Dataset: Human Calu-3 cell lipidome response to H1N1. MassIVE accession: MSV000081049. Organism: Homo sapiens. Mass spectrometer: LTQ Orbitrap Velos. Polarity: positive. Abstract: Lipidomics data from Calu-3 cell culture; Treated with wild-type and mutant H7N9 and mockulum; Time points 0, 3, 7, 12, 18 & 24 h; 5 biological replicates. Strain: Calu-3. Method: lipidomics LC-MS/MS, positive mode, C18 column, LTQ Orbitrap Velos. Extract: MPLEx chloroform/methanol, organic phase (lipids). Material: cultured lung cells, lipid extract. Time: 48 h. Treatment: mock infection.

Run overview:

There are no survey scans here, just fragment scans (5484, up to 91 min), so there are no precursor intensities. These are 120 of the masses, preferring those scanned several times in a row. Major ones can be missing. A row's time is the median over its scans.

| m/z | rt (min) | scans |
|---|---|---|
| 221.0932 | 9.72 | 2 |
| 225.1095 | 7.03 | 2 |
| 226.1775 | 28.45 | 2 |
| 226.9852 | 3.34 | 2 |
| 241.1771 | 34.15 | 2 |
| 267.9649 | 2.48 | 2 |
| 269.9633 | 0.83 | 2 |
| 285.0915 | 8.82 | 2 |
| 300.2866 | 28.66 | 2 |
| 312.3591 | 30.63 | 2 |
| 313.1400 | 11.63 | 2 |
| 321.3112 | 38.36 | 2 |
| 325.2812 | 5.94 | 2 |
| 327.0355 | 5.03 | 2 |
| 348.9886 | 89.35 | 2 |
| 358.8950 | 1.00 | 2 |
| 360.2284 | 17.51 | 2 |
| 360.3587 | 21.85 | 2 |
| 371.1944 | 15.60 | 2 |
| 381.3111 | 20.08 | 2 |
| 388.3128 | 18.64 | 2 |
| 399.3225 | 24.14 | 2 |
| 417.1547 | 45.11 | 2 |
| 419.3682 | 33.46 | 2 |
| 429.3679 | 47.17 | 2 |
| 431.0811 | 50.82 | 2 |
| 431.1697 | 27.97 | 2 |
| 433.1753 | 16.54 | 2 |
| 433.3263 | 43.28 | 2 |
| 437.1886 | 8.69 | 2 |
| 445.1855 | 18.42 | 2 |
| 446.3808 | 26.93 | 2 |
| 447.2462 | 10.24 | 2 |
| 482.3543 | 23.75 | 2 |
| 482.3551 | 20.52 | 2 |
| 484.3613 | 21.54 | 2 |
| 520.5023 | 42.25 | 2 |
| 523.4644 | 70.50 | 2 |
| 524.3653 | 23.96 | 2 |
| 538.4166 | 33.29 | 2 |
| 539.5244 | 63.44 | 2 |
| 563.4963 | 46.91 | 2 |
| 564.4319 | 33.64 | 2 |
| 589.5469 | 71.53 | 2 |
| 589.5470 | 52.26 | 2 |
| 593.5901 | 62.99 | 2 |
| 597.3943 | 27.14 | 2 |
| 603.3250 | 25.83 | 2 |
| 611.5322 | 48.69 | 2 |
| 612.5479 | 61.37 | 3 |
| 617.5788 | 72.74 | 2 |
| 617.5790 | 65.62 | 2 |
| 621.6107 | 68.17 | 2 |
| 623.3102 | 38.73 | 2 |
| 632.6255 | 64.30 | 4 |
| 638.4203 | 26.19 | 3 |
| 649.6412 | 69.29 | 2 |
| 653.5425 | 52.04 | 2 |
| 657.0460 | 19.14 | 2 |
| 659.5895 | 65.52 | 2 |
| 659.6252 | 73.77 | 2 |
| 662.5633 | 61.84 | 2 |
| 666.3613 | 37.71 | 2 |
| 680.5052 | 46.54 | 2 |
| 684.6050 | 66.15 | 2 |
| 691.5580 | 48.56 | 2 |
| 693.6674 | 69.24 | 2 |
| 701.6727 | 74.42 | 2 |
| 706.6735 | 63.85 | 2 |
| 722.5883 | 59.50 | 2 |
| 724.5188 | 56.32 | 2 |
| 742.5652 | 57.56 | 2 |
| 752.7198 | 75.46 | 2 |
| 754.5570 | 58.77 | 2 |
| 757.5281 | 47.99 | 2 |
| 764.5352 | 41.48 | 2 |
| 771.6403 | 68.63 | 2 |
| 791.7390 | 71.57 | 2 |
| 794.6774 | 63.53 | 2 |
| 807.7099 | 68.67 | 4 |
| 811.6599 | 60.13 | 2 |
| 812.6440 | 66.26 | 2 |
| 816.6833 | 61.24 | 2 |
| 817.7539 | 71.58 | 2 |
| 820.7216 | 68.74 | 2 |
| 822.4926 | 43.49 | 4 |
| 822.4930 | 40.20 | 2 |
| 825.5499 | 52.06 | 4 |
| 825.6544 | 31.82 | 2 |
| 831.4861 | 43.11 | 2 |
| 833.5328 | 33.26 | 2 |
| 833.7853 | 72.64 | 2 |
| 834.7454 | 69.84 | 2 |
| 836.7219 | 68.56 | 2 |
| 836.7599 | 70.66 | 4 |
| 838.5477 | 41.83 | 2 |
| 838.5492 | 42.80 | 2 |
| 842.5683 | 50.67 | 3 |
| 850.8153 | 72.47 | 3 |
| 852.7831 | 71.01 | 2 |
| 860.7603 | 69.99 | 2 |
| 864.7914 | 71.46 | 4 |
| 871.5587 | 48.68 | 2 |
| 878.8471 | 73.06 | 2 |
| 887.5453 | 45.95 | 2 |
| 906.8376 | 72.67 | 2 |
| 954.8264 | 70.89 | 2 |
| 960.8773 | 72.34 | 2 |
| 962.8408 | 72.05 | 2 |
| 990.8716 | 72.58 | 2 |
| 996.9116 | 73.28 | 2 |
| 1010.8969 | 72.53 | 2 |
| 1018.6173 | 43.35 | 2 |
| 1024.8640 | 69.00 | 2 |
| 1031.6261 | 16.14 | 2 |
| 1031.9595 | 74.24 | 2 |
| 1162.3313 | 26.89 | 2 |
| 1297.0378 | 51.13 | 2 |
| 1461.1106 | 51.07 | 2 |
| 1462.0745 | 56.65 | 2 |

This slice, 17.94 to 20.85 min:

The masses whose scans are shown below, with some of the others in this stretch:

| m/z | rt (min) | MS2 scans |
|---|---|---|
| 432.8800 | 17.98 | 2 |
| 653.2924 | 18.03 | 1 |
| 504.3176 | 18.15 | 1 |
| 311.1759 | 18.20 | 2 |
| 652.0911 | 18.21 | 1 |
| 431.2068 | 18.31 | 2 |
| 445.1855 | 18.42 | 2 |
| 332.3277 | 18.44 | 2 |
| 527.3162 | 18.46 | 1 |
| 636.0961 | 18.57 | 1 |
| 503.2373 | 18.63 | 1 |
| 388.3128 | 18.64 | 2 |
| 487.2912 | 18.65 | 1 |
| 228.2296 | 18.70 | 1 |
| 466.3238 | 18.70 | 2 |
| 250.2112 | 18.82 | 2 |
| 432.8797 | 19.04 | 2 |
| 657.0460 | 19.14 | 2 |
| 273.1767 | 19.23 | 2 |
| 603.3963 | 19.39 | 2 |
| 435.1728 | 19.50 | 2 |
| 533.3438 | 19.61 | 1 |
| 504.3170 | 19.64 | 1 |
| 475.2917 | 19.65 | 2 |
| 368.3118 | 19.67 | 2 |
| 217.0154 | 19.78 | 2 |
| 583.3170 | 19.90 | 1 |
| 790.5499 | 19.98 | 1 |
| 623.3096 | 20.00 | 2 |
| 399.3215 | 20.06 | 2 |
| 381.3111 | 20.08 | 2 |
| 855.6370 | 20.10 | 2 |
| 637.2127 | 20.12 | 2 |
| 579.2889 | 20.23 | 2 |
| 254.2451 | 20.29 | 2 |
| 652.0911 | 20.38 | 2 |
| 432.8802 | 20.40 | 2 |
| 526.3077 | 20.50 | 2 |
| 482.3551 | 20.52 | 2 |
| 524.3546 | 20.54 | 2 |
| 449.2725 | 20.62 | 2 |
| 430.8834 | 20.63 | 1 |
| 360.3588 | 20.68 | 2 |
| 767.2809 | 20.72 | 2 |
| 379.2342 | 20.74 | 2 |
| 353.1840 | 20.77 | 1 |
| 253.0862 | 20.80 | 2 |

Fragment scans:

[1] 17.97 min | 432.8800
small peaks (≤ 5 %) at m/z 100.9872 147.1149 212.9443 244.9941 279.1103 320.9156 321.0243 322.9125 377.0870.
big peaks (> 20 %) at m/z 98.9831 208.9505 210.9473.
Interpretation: Reads as inorganic or metal-containing ion.

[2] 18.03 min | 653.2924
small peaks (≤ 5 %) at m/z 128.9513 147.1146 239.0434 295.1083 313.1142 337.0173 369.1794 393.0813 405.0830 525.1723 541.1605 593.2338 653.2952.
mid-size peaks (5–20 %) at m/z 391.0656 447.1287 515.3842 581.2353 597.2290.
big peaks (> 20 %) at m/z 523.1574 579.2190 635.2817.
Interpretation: Precursor loses H2O to 635.2817. Candidate ion formulas, none certain: C31H45N2O13+, score 0.51. If right, neutral C31H44N2O13, [M+H]+. Under C31H45N2O13+: assigned product ions: 635.2817 C31H43N2O12+, 597.2290 C27H37N2O13+, 581.2353 C27H37N2O12+, 579.2190 C27H35N2O12+, 525.1723 C23H29N2O12+, 523.1574 C23H27N2O12+, 447.1287 C22H23O10+, 393.0813 C18H17O10+, 391.0656 C18H15O10+. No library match.

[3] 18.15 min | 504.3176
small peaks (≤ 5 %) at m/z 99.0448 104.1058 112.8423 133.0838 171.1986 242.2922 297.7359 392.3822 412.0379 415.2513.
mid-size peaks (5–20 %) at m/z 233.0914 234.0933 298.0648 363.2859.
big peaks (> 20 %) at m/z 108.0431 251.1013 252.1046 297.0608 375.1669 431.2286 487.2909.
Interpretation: Precursor loses NH3 to 487.2909. No formula scored well. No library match.

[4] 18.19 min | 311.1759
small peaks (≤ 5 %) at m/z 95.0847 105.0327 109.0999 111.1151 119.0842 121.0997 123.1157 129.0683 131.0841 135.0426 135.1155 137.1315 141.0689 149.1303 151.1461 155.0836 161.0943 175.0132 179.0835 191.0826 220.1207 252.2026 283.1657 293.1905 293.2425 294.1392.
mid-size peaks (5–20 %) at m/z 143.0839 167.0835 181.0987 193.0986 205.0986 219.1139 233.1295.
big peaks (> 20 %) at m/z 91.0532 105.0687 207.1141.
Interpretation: Tentative composition C19H23N2O2+. This scan alone may not settle the call.

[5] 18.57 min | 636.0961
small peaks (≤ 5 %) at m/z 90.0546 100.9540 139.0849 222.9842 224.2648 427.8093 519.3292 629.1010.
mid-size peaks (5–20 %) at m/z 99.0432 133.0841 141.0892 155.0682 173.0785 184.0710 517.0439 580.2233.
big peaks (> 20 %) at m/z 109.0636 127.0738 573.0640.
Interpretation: No formula scored well. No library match.

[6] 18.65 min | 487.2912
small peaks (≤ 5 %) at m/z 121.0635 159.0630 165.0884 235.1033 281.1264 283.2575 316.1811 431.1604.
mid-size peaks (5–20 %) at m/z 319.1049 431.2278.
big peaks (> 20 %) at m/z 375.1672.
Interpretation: Precursor loses C4H8 to 431.2278. Candidate ion formulas, none certain: C26H39N4O5+, score 0.14. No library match.

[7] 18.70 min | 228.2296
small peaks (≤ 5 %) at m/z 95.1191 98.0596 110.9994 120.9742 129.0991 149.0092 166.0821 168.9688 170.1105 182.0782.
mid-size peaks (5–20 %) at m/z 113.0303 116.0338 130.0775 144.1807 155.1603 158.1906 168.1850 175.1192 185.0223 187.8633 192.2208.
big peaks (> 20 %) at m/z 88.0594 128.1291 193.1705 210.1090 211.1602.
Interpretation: Low-mass fragments fit 158.1906 C10H24N+. No formula scored well. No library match.

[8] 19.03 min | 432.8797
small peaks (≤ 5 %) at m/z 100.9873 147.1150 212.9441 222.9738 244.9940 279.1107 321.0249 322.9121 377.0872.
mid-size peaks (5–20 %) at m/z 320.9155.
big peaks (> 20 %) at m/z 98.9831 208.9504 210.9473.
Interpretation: Reads as inorganic or metal-containing ion.

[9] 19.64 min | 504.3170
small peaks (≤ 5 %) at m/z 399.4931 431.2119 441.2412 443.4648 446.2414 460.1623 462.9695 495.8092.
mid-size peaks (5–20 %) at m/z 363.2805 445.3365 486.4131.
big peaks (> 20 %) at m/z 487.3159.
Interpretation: Candidate ion formulas, none certain: C26H50NO4S2+, score 0.50. If right, neutral C26H49NO4S2, [M+H]+. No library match.

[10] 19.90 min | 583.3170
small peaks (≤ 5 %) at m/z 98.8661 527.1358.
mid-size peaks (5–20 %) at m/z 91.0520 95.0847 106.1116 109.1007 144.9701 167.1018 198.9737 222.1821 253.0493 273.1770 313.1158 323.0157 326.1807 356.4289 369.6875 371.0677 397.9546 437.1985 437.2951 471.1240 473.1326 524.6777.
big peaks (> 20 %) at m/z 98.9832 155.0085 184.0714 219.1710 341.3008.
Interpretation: Low-mass fragments fit 109.1007 C8H13+, 95.0847 C7H11+. No formula scored well. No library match.

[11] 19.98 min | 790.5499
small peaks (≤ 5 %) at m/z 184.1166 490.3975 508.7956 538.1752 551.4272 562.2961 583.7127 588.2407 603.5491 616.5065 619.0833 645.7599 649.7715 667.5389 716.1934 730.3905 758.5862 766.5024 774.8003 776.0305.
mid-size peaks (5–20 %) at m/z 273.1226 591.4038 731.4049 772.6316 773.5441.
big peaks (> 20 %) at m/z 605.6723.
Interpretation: Tentative composition C42H79NO10P+. What was isolated is the M+2 isotope of that ion.

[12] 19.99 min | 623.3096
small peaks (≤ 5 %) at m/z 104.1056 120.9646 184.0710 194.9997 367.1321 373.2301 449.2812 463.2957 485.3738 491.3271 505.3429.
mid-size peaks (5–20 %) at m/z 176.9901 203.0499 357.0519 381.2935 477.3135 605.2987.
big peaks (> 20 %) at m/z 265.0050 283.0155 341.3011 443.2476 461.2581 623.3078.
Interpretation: Precursor loses H2O to 605.2987, C6H10O5 to 461.2581, C6H12O6 to 443.2476. No formula scored well. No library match.

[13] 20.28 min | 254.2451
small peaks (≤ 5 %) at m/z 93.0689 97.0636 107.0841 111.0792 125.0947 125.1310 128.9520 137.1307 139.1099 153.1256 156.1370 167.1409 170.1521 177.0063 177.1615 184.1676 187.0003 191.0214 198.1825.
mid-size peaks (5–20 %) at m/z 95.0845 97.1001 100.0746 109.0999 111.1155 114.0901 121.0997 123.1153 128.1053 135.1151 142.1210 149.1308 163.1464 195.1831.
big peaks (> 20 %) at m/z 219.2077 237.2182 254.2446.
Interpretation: Precursor loses NH3 to 237.2182, H2O + NH3 to 219.2077. No formula scored well. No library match.

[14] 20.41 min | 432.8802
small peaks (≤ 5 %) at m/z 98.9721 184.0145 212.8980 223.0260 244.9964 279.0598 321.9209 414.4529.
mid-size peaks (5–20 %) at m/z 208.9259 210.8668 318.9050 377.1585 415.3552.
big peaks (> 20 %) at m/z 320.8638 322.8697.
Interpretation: Reads as inorganic or metal-containing ion. This scan alone may not settle the call.

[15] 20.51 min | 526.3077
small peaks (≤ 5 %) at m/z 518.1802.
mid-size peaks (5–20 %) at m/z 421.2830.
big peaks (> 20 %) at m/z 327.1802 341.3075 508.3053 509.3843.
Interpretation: Tentative composition C33H40N3O3+. This scan alone may not settle the call. Some main peaks are unassigned, so the spectrum may be mixed.

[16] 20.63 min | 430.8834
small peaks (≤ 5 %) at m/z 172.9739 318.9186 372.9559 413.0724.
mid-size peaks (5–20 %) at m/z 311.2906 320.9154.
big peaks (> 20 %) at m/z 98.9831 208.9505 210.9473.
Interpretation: Reads as inorganic or metal-containing ion.

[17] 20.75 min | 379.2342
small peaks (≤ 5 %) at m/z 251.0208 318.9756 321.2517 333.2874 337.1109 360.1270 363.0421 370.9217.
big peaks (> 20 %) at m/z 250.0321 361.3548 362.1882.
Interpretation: Tentative composition C19H31N4O4+. Some main peaks are unassigned, so the spectrum may be mixed.

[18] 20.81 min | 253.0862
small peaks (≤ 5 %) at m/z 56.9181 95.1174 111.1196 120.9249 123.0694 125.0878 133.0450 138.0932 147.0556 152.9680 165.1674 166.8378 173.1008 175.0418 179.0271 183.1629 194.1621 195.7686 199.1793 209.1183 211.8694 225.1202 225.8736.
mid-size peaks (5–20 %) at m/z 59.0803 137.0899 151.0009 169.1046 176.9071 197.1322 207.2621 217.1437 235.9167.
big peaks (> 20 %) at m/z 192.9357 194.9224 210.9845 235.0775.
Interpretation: Tentative composition C16H13O3+. Some main peaks are unassigned, so the spectrum may be mixed.

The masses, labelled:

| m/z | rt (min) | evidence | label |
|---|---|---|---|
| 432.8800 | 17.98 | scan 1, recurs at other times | probably an inorganic or metal-containing ion (perhaps background, or a peak's tail) |
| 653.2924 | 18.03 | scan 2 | no label |
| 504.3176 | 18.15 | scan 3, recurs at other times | no label (perhaps background, or a peak's tail) |
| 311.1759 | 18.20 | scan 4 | tentatively C19H23N2O2+ |
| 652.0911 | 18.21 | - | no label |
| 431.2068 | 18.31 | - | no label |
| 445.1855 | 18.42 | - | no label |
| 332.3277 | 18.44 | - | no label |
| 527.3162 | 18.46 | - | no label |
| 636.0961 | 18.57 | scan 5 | no label |
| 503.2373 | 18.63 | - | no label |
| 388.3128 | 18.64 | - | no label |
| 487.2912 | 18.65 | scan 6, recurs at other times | no label (perhaps background, or a peak's tail) |
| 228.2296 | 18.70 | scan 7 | no label |
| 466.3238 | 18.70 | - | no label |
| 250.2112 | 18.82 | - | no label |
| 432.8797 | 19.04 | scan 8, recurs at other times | probably an inorganic or metal-containing ion (perhaps background, or a peak's tail) |
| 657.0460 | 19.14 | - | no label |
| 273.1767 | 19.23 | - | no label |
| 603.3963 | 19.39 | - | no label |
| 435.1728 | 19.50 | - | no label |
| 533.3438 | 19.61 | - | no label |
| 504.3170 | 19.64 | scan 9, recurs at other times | no label (perhaps background, or a peak's tail) |
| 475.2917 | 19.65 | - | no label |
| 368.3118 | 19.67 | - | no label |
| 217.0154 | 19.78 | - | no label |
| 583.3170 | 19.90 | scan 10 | no label |
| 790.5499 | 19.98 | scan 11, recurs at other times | perhaps an isotope peak of C42H79NO10P+ (perhaps background, or a peak's tail) |
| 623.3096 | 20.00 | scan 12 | no label |
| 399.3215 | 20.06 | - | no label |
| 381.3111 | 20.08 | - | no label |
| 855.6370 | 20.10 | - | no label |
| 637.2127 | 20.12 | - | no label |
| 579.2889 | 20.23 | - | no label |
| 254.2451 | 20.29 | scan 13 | no label |
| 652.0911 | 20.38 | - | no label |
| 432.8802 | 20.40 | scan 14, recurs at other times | probably an inorganic or metal-containing ion (perhaps background, or a peak's tail) |
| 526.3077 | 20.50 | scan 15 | tentatively C33H40N3O3+ (the spectrum may be mixed) |
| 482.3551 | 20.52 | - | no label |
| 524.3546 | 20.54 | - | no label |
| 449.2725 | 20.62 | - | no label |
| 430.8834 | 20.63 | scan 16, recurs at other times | probably an inorganic or metal-containing ion (perhaps background, or a peak's tail) |
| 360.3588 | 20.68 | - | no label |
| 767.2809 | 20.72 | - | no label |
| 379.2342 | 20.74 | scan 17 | tentatively C19H31N4O4+ (the spectrum may be mixed) |
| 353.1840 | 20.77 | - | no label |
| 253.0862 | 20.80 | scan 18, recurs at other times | tentatively C16H13O3+ (the spectrum may be mixed) (perhaps background, or a peak's tail) |